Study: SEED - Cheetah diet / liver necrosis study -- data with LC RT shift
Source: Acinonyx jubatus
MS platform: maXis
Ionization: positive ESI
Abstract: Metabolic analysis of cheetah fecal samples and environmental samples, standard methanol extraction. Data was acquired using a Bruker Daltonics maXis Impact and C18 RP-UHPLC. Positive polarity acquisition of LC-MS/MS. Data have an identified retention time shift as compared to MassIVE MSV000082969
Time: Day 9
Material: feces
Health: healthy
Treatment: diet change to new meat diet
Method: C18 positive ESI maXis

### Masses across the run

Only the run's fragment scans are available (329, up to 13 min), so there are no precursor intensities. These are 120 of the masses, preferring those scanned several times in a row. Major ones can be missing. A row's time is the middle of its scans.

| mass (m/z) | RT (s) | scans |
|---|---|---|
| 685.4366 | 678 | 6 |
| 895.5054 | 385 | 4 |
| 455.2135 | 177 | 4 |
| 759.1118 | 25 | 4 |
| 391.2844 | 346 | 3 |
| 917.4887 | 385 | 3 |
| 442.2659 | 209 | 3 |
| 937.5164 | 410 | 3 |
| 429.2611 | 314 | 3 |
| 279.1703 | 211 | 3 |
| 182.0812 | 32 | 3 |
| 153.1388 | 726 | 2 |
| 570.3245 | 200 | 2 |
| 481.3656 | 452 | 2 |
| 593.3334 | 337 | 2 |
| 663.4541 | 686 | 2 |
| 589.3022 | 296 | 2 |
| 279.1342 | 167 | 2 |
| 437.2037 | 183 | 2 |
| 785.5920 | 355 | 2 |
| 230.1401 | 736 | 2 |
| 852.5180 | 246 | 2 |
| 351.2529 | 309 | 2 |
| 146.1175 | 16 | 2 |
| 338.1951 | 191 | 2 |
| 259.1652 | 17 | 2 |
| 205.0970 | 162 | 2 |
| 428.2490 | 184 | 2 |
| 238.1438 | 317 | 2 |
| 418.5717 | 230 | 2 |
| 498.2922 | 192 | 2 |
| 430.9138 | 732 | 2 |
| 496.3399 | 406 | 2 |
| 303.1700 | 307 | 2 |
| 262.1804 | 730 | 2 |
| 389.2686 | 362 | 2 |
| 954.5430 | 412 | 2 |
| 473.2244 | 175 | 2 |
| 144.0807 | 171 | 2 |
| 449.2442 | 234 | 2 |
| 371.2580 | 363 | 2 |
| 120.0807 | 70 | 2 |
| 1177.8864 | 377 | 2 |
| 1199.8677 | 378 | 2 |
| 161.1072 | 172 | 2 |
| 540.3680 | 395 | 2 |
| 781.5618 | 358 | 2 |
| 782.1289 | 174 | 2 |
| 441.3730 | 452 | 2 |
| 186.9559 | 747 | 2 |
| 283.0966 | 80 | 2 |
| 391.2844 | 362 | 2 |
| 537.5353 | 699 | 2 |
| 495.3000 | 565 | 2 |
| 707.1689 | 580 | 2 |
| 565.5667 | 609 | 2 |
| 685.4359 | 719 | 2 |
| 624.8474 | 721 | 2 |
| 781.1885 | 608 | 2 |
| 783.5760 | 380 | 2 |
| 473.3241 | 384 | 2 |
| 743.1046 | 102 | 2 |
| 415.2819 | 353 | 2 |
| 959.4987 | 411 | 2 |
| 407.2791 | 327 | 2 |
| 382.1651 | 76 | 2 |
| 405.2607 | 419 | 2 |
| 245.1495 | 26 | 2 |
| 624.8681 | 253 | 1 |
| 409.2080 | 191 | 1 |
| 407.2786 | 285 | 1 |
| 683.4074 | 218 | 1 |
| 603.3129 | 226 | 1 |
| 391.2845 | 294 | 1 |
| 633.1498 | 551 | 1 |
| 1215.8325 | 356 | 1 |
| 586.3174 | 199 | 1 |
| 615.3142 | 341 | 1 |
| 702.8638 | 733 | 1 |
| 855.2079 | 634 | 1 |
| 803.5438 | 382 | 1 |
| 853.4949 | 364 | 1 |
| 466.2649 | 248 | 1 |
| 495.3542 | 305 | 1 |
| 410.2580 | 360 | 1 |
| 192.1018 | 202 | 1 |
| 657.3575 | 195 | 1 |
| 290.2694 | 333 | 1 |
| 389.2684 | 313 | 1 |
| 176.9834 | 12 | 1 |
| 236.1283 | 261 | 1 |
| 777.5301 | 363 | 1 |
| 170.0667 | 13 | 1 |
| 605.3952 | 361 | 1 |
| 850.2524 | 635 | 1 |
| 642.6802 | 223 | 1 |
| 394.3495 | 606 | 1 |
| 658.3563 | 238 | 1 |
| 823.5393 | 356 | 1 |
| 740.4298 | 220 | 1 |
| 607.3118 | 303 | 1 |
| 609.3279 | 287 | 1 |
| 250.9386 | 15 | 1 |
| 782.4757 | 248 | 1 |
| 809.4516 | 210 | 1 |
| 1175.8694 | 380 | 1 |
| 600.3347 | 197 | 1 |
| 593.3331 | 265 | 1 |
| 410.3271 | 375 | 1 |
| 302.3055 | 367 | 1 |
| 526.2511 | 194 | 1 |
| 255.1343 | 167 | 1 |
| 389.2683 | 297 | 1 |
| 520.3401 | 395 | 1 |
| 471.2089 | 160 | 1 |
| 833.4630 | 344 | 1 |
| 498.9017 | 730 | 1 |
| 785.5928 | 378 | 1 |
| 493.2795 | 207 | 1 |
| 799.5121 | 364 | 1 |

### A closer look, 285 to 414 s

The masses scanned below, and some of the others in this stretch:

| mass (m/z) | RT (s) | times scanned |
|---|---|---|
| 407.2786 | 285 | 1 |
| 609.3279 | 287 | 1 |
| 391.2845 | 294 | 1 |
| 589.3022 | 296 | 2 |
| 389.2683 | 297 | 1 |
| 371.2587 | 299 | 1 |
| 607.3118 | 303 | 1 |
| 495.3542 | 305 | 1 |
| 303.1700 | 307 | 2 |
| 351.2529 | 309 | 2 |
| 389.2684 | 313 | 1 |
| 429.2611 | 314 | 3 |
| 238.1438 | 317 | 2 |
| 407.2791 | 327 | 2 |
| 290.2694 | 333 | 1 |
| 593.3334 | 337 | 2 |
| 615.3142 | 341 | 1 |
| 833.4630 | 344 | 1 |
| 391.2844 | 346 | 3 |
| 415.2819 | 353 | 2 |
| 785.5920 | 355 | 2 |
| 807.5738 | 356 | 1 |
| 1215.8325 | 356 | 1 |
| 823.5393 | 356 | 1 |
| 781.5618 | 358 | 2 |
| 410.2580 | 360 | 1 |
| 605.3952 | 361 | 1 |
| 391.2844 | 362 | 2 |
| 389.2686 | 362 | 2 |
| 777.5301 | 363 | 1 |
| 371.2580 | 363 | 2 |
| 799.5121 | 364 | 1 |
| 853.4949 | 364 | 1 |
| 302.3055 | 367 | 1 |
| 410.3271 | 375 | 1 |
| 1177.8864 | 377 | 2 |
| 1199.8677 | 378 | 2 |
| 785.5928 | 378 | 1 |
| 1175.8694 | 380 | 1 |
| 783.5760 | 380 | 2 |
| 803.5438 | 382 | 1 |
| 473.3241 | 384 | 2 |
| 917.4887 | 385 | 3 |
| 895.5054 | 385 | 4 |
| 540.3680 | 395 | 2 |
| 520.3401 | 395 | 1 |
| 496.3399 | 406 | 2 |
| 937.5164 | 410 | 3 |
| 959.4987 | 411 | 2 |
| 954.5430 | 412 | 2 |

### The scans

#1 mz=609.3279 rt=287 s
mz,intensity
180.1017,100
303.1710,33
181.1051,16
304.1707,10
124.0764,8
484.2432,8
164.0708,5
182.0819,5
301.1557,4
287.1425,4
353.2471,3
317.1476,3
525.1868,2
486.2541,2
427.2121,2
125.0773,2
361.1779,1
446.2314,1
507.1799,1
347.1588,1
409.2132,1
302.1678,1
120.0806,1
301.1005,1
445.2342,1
Likely formula C33H44N4O7 ([M+H]+, ion C33H45N4O7+). (p = 0.86).
Fragment ions:
- 124.0764 C7H10NO+
- 164.0708 C9H10NO2+
- 180.1017 C10H14NO2+
- 182.0819 C9H12NO3+
- 301.1557 C17H21N2O3+
- 303.1710 C17H23N2O3+
- 304.1707 C21H22NO+
- 484.2432 C26H34N3O6+ loss of C7H11NO

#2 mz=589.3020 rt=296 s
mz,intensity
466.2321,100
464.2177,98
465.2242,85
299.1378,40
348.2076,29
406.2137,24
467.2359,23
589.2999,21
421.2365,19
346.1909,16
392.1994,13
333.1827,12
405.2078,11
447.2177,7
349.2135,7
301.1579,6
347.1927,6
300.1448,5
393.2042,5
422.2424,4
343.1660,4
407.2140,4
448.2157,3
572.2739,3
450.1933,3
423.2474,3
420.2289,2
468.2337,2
Likely formula C33H40N4O6 ([M+H]+, ion C33H41N4O6+). (p = 0.87).
Fragment ions:
- 299.1378 C17H19N2O3+
- 300.1448 C14H22NO6+
- 301.1579 C22H21O+
- 333.1827 C21H23N3O+•
- 343.1660 C19H23N2O4+
- 346.1909 C22H24N3O+
- 348.2076 C22H26N3O+
- 405.2078 C29H27NO+•
- 421.2365 C27H33O4+ loss of C6H8N4O2
- 447.2177 C28H31O5+ loss of C5H10N4O
- 464.2177 C26H30N3O5+ loss of C7H11NO
- 465.2242 C26H31N3O5+•
- 466.2321 C26H32N3O5+ loss of C7H9NO
- 589.2999 C33H41N4O6+ precursor
Candidates for C33H40N4O6 [M+H]+, with the chance of each:
- CC=C1C(=CC2=NC(=Cc3[nH]c(CC4NC(=O)C(CC)=C4C)c(C)c3CCC(=O)O)C(CCC(=O)O)=C2C)NC(=O)C1C (in silico) 13%
- something else 87%

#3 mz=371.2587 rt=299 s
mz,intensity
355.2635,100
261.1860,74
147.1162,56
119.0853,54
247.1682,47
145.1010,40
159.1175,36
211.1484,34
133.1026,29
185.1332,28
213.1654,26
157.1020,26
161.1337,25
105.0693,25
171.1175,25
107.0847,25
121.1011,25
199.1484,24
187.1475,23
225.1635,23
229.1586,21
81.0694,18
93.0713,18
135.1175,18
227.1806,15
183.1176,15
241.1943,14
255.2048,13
Ion formula C24H35O3+; adduct and structure open. (p = 1.00). Class: Steroids and steroid derivatives.
Fragment ions:
- 81.0694 C6H9+
- 105.0693 C8H9+
- 107.0847 C8H11+
- 119.0853 C9H11+
- 121.1011 C9H13+
- 135.1175 C10H15+
- 145.1010 C11H13+
- 147.1162 C11H15+
- 157.1020 C12H13+
- 159.1175 C12H15+
- 171.1175 C13H15+
- 183.1176 C14H15+ loss of C10H20O3
- 185.1332 C14H17+ loss of C10H18O3
- 187.1475 C14H19+ loss of C10H16O3
- 199.1484 C15H19+ loss of C9H16O3
- 211.1484 C16H19+ loss of C8H16O3
- 225.1635 C17H21+ loss of C7H14O3
- 229.1586 C16H21O+ loss of C8H14O2
- 241.1943 C18H25+ loss of C6H10O3
- 247.1682 C16H23O2+ loss of C8H12O

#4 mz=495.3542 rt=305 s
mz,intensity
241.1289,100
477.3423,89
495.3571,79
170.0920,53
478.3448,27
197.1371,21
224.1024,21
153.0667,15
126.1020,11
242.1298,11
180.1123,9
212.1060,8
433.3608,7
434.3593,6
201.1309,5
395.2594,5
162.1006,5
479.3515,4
Mass differences fit H2O to 477.3423. Low-mass fragments fit 170.0920 C7H12N3O2+, 126.1020 C6H12N3+.

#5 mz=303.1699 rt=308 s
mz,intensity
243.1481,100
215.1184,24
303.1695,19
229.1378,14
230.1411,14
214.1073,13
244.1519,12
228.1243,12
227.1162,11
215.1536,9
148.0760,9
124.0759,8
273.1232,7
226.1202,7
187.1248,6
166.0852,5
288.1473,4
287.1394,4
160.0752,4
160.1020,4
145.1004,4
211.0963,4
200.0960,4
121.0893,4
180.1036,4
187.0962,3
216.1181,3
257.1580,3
Tentatively CCC1=C(C)C(=O)NC1=Cc1[nH]c(C)c(CCC(=O)O)c1C or a related isomer (C17H22N2O3, [M+H]+). (p = 0.51). Class: Tetrapyrroles and derivatives.
Fragment ions:
- 124.0759 C7H10NO+ loss of C10H13NO2
- 148.0760 C9H10NO+ loss of C8H13NO2
- 160.0752 C10H10NO+ loss of C7H13NO2
- 215.1184 C13H15N2O+ loss of C4H8O2
- 215.1536 C14H19N2+ loss of C3H4O3
- 230.1411 C14H18N2O+•
- 243.1481 C15H19N2O+ loss of C2H4O2
- 273.1232 C15H17N2O3+ loss of C2H6
- 287.1394 C16H19N2O3+ loss of CH4
- 303.1695 C17H23N2O3+ precursor
Candidates for C17H22N2O3 [M+H]+, with the chance of each:
- CCC1=C(C)C(=O)NC1=Cc1[nH]c(C)c(CCC(=O)O)c1C 20%
- CCC1=C(CC)C(=Cc2[nH]cc(CCC(=O)O)c2C)NC1=O 4%
- CCC1=C(C)C(=O)NC1=Cc1cc(C)c(CCCC(=O)O)[nH]1 3%
- something else 73%

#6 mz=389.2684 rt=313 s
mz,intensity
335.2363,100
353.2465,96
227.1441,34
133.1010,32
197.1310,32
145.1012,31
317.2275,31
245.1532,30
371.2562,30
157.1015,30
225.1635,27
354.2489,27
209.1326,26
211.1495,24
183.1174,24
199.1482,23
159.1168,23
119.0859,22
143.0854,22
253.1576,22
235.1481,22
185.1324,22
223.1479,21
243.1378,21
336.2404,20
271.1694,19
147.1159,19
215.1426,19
Ion formula C24H37O4+; adduct and structure open. (p = 1.00). Class: Steroids and steroid derivatives.
Fragment ions:
- 119.0859 C9H11+
- 133.1010 C10H13+
- 143.0854 C11H11+
- 145.1012 C11H13+
- 147.1159 C11H15+
- 157.1015 C12H13+
- 159.1168 C12H15+
- 183.1174 C14H15+
- 185.1324 C14H17+
- 199.1482 C15H19+ loss of C9H18O4
- 209.1326 C16H17+
- 215.1426 C15H19O+ loss of C9H18O3
- 225.1635 C17H21+ loss of C7H16O4
- 243.1378 C16H19O2+ loss of C8H18O2
- 245.1532 C16H21O2+ loss of C8H16O2
- 271.1694 C18H23O2+ loss of C6H14O2
- 317.2275 C24H29+
- 335.2363 C24H31O+ loss of 3 H2O
- 353.2465 C24H33O2+ loss of 2 H2O
Candidates, with the chance of each:
- 3-Dehydrocholic acid, CC(CCC(=O)O)C1CCC2C3C(O)CC4CC(=O)CCC4(C)C3CC(O)C12C as [M+H-H2O]+ 15%
- 3,12-Diketocholanic acid, CC(CCC(=O)O)C1CCC2C3CCC4CC(=O)CCC4(C)C3CC(=O)C12C as [M+H]+ 7%
- CC(CCC(=O)O)C1CCC2C3C(O)CC4(O)CC(O)CCC4(C)C3CC(O)C12C as [M+H-2H2O]+ 5%
- CC(CCC(=O)O)C1CCC2C3C(O)C(O)C4CC(O)CCC4(C)C3CC(O)C12C as [M+H-2H2O]+ 4%
- 1beta-Hydroxycholic acid, CC(CCC(=O)O)C1CCC2C3C(O)CC4CC(O)CC(O)C4(C)C3CC(O)C12C as [M+H-2H2O]+ 4%
- something else 65%

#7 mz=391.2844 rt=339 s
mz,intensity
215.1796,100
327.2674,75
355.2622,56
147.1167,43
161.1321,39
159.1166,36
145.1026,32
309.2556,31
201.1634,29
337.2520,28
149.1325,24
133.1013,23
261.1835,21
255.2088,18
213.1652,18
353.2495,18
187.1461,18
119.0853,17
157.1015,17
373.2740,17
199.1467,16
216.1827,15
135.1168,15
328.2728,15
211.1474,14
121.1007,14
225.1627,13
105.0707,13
Neutral formula C24H38O4 ([M+H]+); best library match 12-Ketolithocholic acid, SMILES CC(CCC(=O)O)C1CCC2C3CCC4CC(O)CCC4(C)C3CC(=O)C12C.
Fragment ions:
- 105.0707 C8H9+
- 119.0853 C9H11+
- 121.1007 C9H13+
- 133.1013 C10H13+
- 135.1168 C10H15+
- 147.1167 C11H15+
- 149.1325 C11H17+
- 157.1015 C12H13+
- 159.1166 C12H15+
- 161.1321 C12H17+
- 201.1634 C15H21+ loss of C9H18O4
- 211.1474 C16H19+
- 215.1796 C16H23+ loss of C8H16O4
- 327.2674 C23H35O+ loss of CH2O2 + H2O
- 337.2520 C24H33O+ loss of 3 H2O
- 355.2622 C24H35O2+ loss of 2 H2O
- 373.2740 C24H37O3+ loss of H2O

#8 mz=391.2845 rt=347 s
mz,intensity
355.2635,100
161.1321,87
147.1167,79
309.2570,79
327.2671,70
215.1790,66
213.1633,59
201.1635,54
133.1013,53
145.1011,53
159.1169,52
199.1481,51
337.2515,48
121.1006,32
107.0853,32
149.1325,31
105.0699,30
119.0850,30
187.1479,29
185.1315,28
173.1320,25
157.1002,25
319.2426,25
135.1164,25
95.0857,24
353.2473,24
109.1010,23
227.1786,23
Level 2: 12-Ketolithocholic acid | C24H38O4 | [M+H]+ | CC(CCC(=O)O)C1CCC2C3CCC4CC(O)CCC4(C)C3CC(=O)C12C.
Fragment ions:
- 95.0857 C7H11+
- 105.0699 C8H9+
- 107.0853 C8H11+
- 109.1010 C8H13+
- 119.0850 C9H11+
- 121.1006 C9H13+
- 133.1013 C10H13+
- 135.1164 C10H15+
- 145.1011 C11H13+
- 147.1167 C11H15+
- 149.1325 C11H17+
- 157.1002 C12H13+
- 159.1169 C12H15+
- 161.1321 C12H17+
- 173.1320 C13H17+
- 185.1315 C14H17+
- 187.1479 C14H19+
- 199.1481 C15H19+ loss of C9H20O4
- 201.1635 C15H21+ loss of C9H18O4
- 213.1633 C16H21+ loss of C8H18O4
- 215.1790 C16H23+ loss of C8H16O4
- 227.1786 C17H23+ loss of C7H16O4
- 309.2570 C23H33+
- 319.2426 C24H31+
- 327.2671 C23H35O+ loss of CH2O2 + H2O
- 337.2515 C24H33O+ loss of 3 H2O
- 355.2635 C24H35O2+ loss of 2 H2O

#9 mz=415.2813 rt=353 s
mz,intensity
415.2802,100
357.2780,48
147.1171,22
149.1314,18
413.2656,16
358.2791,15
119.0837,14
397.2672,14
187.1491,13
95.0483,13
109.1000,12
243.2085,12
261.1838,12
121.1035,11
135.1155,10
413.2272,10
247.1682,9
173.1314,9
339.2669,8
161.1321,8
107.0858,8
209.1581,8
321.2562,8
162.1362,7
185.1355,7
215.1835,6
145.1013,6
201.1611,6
Ion formula C24H40NaO4+; adduct and structure open. May be an in-source fragment. (p = 1.00).
Fragment ions:
- 95.0483 C6H7O+
- 107.0858 C8H11+
- 145.1013 C11H13+
- 147.1171 C11H15+
- 161.1321 C12H17+
- 247.1682 C16H23O2+ loss of C8H17NaO2
- 261.1838 C17H25O2+ loss of C7H15NaO2
- 357.2780 C24H37O2+
- 415.2802 C24H40NaO4+ precursor

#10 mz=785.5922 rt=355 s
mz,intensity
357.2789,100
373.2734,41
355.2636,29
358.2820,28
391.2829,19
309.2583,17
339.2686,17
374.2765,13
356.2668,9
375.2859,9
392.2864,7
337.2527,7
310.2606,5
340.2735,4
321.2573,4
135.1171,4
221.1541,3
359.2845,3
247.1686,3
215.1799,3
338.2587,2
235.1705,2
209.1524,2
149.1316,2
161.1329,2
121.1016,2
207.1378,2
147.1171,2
Ion formula C48H81O8+; adduct and structure open. (p = 1.00).
Fragment ions:
- 309.2583 C23H33+
- 337.2527 C24H33O+
- 339.2686 C24H35O+
- 355.2636 C24H35O2+
- 357.2789 C24H37O2+
- 373.2734 C24H37O3+
- 391.2829 C24H39O4+

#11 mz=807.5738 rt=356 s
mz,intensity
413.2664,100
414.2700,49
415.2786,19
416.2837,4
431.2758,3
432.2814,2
Ion formula C48H80NaO8+; adduct and structure open. (p = 0.96).
Fragment ions:
- 413.2664 C24H38NaO4+
Candidates for C24H40O4 [2M+Na]+, with the chance of each:
- ChenoDeoxyCholic acid, CC(CCC(=O)O)C1CCC2C3C(O)CC4CC(O)CCC4(C)C3CCC12C 12%
- Hyodeoxycholic acid, CC(CCC(=O)O)C1CCC2C3CC(O)C4CC(O)CCC4(C)C3CCC12C 9%
- CC(CCC(=O)O)C1CCC2C3CCC4CC(O)CCC4(C)C3C(O)CC12C 7%
- Isodeoxycholic acid, CC(CCC(=O)O)C1CCC2C3C(O)CC4CCCCC4(C)C3CC(O)C12C 3%
- something else 69%

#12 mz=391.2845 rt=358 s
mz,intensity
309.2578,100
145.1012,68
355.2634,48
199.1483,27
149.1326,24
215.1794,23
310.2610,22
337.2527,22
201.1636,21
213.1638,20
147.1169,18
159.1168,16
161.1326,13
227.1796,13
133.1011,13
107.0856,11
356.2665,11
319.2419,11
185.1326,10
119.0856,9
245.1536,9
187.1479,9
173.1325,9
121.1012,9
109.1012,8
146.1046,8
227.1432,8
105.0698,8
[M+H]+, C24H38O4, CC(CCC(=O)O)C1CCC2C3CCC4CC(O)CCC4(C)C3CC(=O)C12C, 12-Ketolithocholic acid [level 2].
Fragment ions:
- 105.0698 C8H9+
- 107.0856 C8H11+
- 109.1012 C8H13+
- 119.0856 C9H11+
- 121.1012 C9H13+
- 133.1011 C10H13+
- 145.1012 C11H13+
- 147.1169 C11H15+
- 149.1326 C11H17+
- 159.1168 C12H15+
- 161.1326 C12H17+
- 173.1325 C13H17+
- 185.1326 C14H17+
- 187.1479 C14H19+
- 199.1483 C15H19+ loss of C9H20O4
- 201.1636 C15H21+ loss of C9H18O4
- 213.1638 C16H21+ loss of C8H18O4
- 215.1794 C16H23+ loss of C8H16O4
- 227.1796 C17H23+ loss of C7H16O4
- 245.1536 C16H21O2+ loss of C8H18O2
- 309.2578 C23H33+
- 319.2419 C24H31+
- 337.2527 C24H33O+ loss of 3 H2O
- 355.2634 C24H35O2+ loss of 2 H2O

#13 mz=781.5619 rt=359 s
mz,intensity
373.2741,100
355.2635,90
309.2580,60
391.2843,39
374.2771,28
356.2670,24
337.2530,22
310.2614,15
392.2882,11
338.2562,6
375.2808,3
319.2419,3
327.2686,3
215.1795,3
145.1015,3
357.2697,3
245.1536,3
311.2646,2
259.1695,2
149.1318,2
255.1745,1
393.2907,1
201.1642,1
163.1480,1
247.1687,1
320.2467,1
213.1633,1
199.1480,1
Comes out with scan 12, and the two masses fit one molecule, C24H38O4, as [M+H]+ there and [2M+H]+ here. The ion is then C48H77O8+.
Fragment ions:
- 309.2580 C23H33+
- 337.2530 C24H33O+
- 355.2635 C24H35O2+
- 373.2741 C24H37O3+
- 391.2843 C24H39O4+

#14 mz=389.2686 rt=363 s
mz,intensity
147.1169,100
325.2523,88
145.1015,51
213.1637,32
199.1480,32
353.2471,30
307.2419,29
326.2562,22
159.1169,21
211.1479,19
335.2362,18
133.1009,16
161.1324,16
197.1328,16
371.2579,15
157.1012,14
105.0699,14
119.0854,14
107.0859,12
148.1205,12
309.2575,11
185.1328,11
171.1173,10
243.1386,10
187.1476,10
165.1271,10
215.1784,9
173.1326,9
Ion formula C24H37O4+; adduct and structure open. (p = 1.00).
Fragment ions:
- 105.0699 C8H9+
- 107.0859 C8H11+
- 119.0854 C9H11+
- 133.1009 C10H13+
- 145.1015 C11H13+
- 147.1169 C11H15+
- 157.1012 C12H13+
- 159.1169 C12H15+
- 161.1324 C12H17+
- 165.1271 C11H17O+
- 171.1173 C13H15+
- 173.1326 C13H17+
- 185.1328 C14H17+
- 187.1476 C14H19+
- 197.1328 C15H17+ loss of C9H20O4
- 199.1480 C15H19+ loss of C9H18O4
- 211.1479 C16H19+ loss of C8H18O4
- 213.1637 C16H21+ loss of C8H16O4
- 243.1386 C16H19O2+ loss of C8H18O2
- 307.2419 C23H31+
- 309.2575 C23H33+ loss of CH4O4
- 325.2523 C23H33O+ loss of CH2O2 + H2O
- 335.2362 C24H31O+ loss of 3 H2O
- 353.2471 C24H33O2+ loss of 2 H2O
- 371.2579 C24H35O3+ loss of H2O

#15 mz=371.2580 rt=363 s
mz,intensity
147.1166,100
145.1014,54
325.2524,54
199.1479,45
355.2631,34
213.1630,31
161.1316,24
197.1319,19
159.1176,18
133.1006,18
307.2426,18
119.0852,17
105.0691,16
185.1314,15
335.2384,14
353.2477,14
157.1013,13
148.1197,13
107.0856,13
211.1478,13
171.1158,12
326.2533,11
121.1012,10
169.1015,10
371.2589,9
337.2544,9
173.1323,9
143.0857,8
Ion formula C24H35O3+; adduct and structure open. (p = 1.00). Class: Steroids and steroid derivatives.
Fragment ions:
- 105.0691 C8H9+
- 107.0856 C8H11+
- 119.0852 C9H11+
- 121.1012 C9H13+
- 133.1006 C10H13+
- 143.0857 C11H11+
- 145.1014 C11H13+
- 147.1166 C11H15+
- 157.1013 C12H13+
- 159.1176 C12H15+
- 161.1316 C12H17+
- 169.1015 C13H13+
- 173.1323 C13H17+ loss of C11H18O3
- 197.1319 C15H17+ loss of C9H18O3
- 199.1479 C15H19+ loss of C9H16O3
- 211.1478 C16H19+ loss of C8H16O3
- 213.1630 C16H21+ loss of C8H14O3
- 307.2426 C23H31+ loss of CH2O2 + H2O
- 325.2524 C23H33O+ loss of CH2O2
- 353.2477 C24H33O2+ loss of H2O
- 371.2589 C24H35O3+ precursor

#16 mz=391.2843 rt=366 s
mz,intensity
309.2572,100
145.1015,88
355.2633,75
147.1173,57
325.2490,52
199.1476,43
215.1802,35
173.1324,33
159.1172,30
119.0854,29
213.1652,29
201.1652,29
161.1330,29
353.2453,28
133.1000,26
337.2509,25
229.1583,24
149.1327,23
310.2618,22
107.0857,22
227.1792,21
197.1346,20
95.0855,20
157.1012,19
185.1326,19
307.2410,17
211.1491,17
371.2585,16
Level 3: C24H38O4 | [M+H]+ | 12-Ketolithocholic acid or isomer | CC(CCC(=O)O)C1CCC2C3CCC4CC(O)CCC4(C)C3CC(=O)C12C.
Fragment ions:
- 95.0855 C7H11+
- 107.0857 C8H11+
- 119.0854 C9H11+
- 145.1015 C11H13+
- 147.1173 C11H15+
- 149.1327 C11H17+
- 157.1012 C12H13+
- 159.1172 C12H15+
- 161.1330 C12H17+
- 173.1324 C13H17+
- 185.1326 C14H17+
- 199.1476 C15H19+ loss of C9H20O4
- 215.1802 C16H23+ loss of C8H16O4
- 227.1792 C17H23+ loss of C7H16O4
- 229.1583 C16H21O+ loss of C8H18O3
- 309.2572 C23H33+
- 355.2633 C24H35O2+ loss of 2 H2O

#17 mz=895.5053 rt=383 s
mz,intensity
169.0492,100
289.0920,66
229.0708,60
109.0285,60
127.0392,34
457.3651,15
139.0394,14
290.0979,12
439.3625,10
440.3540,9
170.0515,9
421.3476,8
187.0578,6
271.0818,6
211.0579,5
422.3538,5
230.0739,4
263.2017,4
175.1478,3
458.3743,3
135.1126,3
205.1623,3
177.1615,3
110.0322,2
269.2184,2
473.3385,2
Ion formula C47H75O16+; adduct and structure open. (p = 0.94).
Fragment ions:
- 109.0285 C6H5O2+
- 127.0392 C6H7O3+
- 139.0394 C7H7O3+
- 169.0492 C8H9O4+
- 229.0708 C10H13O6+
- 271.0818 C12H15O7+
- 289.0920 C12H17O8+
- 421.3476 C30H45O+

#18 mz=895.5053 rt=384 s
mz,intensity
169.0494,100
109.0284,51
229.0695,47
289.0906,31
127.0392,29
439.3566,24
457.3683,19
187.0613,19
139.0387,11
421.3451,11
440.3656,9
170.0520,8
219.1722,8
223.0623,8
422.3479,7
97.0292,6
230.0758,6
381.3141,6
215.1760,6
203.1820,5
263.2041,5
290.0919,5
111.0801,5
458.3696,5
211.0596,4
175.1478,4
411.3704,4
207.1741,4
Ion formula C47H75O16+; adduct and structure open. (p = 0.94).
Fragment ions:
- 97.0292 C5H5O2+
- 109.0284 C6H5O2+
- 111.0801 C7H11O+
- 127.0392 C6H7O3+
- 139.0387 C7H7O3+
- 169.0494 C8H9O4+
- 175.1478 C13H19+
- 211.0596 C10H11O5+
- 289.0906 C12H17O8+
- 381.3141 C27H41O+
- 421.3451 C30H45O+
- 439.3566 C30H47O2+
- 457.3683 C30H49O3+

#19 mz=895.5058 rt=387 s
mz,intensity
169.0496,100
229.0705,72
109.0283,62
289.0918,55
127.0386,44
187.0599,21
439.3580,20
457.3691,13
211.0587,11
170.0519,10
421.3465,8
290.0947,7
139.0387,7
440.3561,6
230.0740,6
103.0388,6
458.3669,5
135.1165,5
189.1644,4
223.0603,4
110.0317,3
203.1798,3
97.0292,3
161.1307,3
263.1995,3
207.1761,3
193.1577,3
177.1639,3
Ion formula C47H75O16+; adduct and structure open. (p = 0.94). Class: Prenol lipids.
Fragment ions:
- 103.0388 C4H7O3+
- 109.0283 C6H5O2+
- 127.0386 C6H7O3+
- 135.1165 C10H15+
- 139.0387 C7H7O3+
- 169.0496 C8H9O4+
- 187.0599 C8H11O5+
- 229.0705 C10H13O6+
- 289.0918 C12H17O8+
- 421.3465 C30H45O+
- 439.3580 C30H47O2+
- 457.3691 C30H49O3+

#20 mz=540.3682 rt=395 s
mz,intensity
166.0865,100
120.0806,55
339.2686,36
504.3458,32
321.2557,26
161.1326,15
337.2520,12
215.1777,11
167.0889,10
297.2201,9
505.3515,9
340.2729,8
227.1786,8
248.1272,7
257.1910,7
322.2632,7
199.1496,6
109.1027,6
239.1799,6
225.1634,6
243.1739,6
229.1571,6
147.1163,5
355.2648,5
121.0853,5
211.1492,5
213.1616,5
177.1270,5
Level 2: Phe-DCA | C33H49NO5 | [M+H]+ | CC(CCC(=O)NC(Cc1ccccc1)C(=O)O)C1CCC2C3CCC4CC(O)CCC4(C)C3CC(O)C12C Alternative with the same formula: Phenylalanine conjugated chenodeoxycholic acid (CC(CCC(=O)NC(Cc1ccccc1)C(=O)O)C1CCC2C3C(O)CC4CC(O)CCC4(C)C3CCC12C).
Fragment ions:
- 120.0806 C8H10N+
- 147.1163 C11H15+
- 161.1326 C12H17+
- 166.0865 C9H12NO2+
- 177.1270 C12H17O+
- 225.1634 C17H21+
- 227.1786 C17H23+
- 239.1799 C18H23+
- 243.1739 C17H23O+
- 248.1272 C14H18NO3+
- 297.2201 C21H29O+
- 339.2686 C24H35O+
- 504.3458 C33H46NO3+ loss of 2 H2O

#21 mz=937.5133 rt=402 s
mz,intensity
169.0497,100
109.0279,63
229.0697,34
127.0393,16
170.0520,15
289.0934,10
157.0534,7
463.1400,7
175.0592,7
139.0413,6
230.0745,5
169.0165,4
Ion formula C49H77O17+; adduct and structure open. (p = 0.99).
Fragment ions:
- 109.0279 C6H5O2+
- 127.0393 C6H7O3+
- 169.0497 C8H9O4+
- 175.0592 C7H11O5+
- 229.0697 C10H13O6+
- 463.1400 C26H23O8+

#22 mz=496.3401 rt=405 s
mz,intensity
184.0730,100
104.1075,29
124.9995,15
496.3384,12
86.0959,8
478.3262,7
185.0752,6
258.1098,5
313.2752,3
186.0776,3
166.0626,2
[M+H]+ of LPC 16:0, C24H50NO7P (rule-based lipid annotation).
Fragment ions:
- 86.0959 C5H12N+
- 104.1075 C5H14NO+
- 124.9995 C2H6O4P+
- 184.0730 C5H15NO4P+
- 258.1098 C8H21NO6P+
- 496.3384 C24H51NO7P+ precursor

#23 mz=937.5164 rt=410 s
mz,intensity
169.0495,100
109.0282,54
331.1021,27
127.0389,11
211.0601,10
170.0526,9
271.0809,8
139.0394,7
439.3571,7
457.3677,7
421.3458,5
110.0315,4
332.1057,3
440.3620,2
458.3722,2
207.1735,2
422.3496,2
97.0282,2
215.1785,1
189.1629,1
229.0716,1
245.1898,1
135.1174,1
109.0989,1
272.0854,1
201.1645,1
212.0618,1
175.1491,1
Ion formula C49H77O17+; adduct and structure open. (p = 0.94). Class: Prenol lipids.
Fragment ions:
- 109.0282 C6H5O2+
- 127.0389 C6H7O3+
- 139.0394 C7H7O3+
- 169.0495 C8H9O4+
- 211.0601 C10H11O5+
- 271.0809 C12H15O7+
- 331.1021 C14H19O9+
- 421.3458 C30H45O+
- 439.3571 C30H47O2+
- 457.3677 C30H49O3+

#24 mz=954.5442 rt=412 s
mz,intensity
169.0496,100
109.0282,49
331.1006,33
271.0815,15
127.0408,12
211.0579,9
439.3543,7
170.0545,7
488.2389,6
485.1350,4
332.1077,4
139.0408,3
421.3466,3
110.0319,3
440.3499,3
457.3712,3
Likely formula C49H76O17 ([M+NH4]+, ion C49H80NO17+). (p = 0.95).
Fragment ions:
- 109.0282 C6H5O2+
- 169.0496 C8H9O4+
- 271.0815 C12H15O7+
- 488.2389 C37H30N+

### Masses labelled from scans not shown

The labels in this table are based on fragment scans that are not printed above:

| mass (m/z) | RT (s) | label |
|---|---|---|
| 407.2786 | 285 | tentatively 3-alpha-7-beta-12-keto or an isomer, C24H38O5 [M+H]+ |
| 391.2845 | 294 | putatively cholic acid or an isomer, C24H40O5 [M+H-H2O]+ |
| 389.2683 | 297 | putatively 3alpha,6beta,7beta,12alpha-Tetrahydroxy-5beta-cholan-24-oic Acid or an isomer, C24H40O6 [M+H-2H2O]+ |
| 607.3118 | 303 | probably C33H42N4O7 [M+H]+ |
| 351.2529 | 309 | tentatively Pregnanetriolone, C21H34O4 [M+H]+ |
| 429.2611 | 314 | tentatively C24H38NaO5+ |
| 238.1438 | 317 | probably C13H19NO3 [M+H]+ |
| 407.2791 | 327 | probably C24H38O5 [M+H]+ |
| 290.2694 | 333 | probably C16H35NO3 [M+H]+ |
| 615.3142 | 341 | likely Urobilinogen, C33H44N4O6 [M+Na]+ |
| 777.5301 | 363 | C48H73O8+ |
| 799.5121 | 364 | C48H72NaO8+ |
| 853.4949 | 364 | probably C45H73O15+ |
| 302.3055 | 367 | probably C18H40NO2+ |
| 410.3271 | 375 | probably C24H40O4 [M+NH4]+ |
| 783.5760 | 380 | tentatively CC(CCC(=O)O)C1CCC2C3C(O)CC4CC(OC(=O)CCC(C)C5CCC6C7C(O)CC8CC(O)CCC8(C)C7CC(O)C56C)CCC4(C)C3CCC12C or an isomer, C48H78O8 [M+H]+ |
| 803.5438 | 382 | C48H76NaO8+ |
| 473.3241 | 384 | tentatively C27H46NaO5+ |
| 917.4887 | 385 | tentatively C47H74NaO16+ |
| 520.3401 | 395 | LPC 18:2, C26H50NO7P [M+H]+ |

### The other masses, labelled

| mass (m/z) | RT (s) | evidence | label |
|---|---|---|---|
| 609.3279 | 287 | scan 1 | probably C33H44N4O7 [M+H]+ |
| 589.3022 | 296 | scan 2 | probably C33H40N4O6 [M+H]+ |
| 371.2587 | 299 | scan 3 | C24H35O3+ |
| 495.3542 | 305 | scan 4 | not assigned |
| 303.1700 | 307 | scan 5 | tentatively CCC1=C(C)C(=O)NC1=Cc1[nH]c(C)c(CCC(=O)O)c1C or an isomer, C17H22N2O3 [M+H]+ |
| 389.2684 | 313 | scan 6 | C24H37O4+ |
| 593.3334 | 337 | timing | probably [M+H]+ of the molecule that gives 615.3142 (likely Urobilinogen) |
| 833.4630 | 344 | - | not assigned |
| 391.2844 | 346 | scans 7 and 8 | putatively 12-Ketolithocholic acid, C24H38O4 [M+H]+ |
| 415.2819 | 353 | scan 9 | C24H40NaO4+ |
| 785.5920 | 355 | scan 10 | C48H81O8+ |
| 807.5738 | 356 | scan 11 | C48H80NaO8+ |
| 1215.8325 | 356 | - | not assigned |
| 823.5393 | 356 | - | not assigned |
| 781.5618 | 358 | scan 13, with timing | probably [2M+H]+ of the molecule that gives 391.2844 (putatively 12-Ketolithocholic acid) |
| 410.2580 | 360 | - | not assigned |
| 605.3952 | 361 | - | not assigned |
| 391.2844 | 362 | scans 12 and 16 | putatively 12-Ketolithocholic acid, C24H38O4 [M+H]+ |
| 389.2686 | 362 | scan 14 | C24H37O4+ |
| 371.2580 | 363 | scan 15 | C24H35O3+ |
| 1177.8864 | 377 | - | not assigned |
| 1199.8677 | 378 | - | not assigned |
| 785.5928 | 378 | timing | probably [2M+H]+ of the molecule that gives 410.3271 (C24H40O4) |
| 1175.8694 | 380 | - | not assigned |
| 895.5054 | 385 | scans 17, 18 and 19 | C47H75O16+ |
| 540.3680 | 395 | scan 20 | putatively Phe-DCA or an isomer, C33H49NO5 [M+H]+ |
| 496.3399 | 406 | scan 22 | LPC 16:0, C24H50NO7P [M+H]+ |
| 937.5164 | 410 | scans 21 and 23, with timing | probably [M+H]+ of the molecule that gives 954.5430 (C49H76O17) |
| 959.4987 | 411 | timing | probably [M+Na]+ of the molecule that gives 954.5430 (C49H76O17) |
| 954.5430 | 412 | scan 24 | probably C49H76O17 [M+NH4]+ |

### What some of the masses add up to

- At 341 s, 2 masses probably come from one molecule, likely Urobilinogen (C33H44N4O6): 615.3142 [M+Na]+ and 593.3334 [M+H]+.
- At 362 s, 2 masses probably come from one molecule, putatively 12-Ketolithocholic acid (C24H38O4): 391.2844 [M+H]+ and 781.5618 [2M+H]+.
- At 375 s, 2 masses probably come from one molecule, C24H40O4: 410.3271 [M+NH4]+ and 785.5928 [2M+H]+.
- At 412 s, 3 masses probably come from one molecule, C49H76O17: 954.5430 [M+NH4]+, 937.5164 [M+H]+ and 959.4987 [M+Na]+.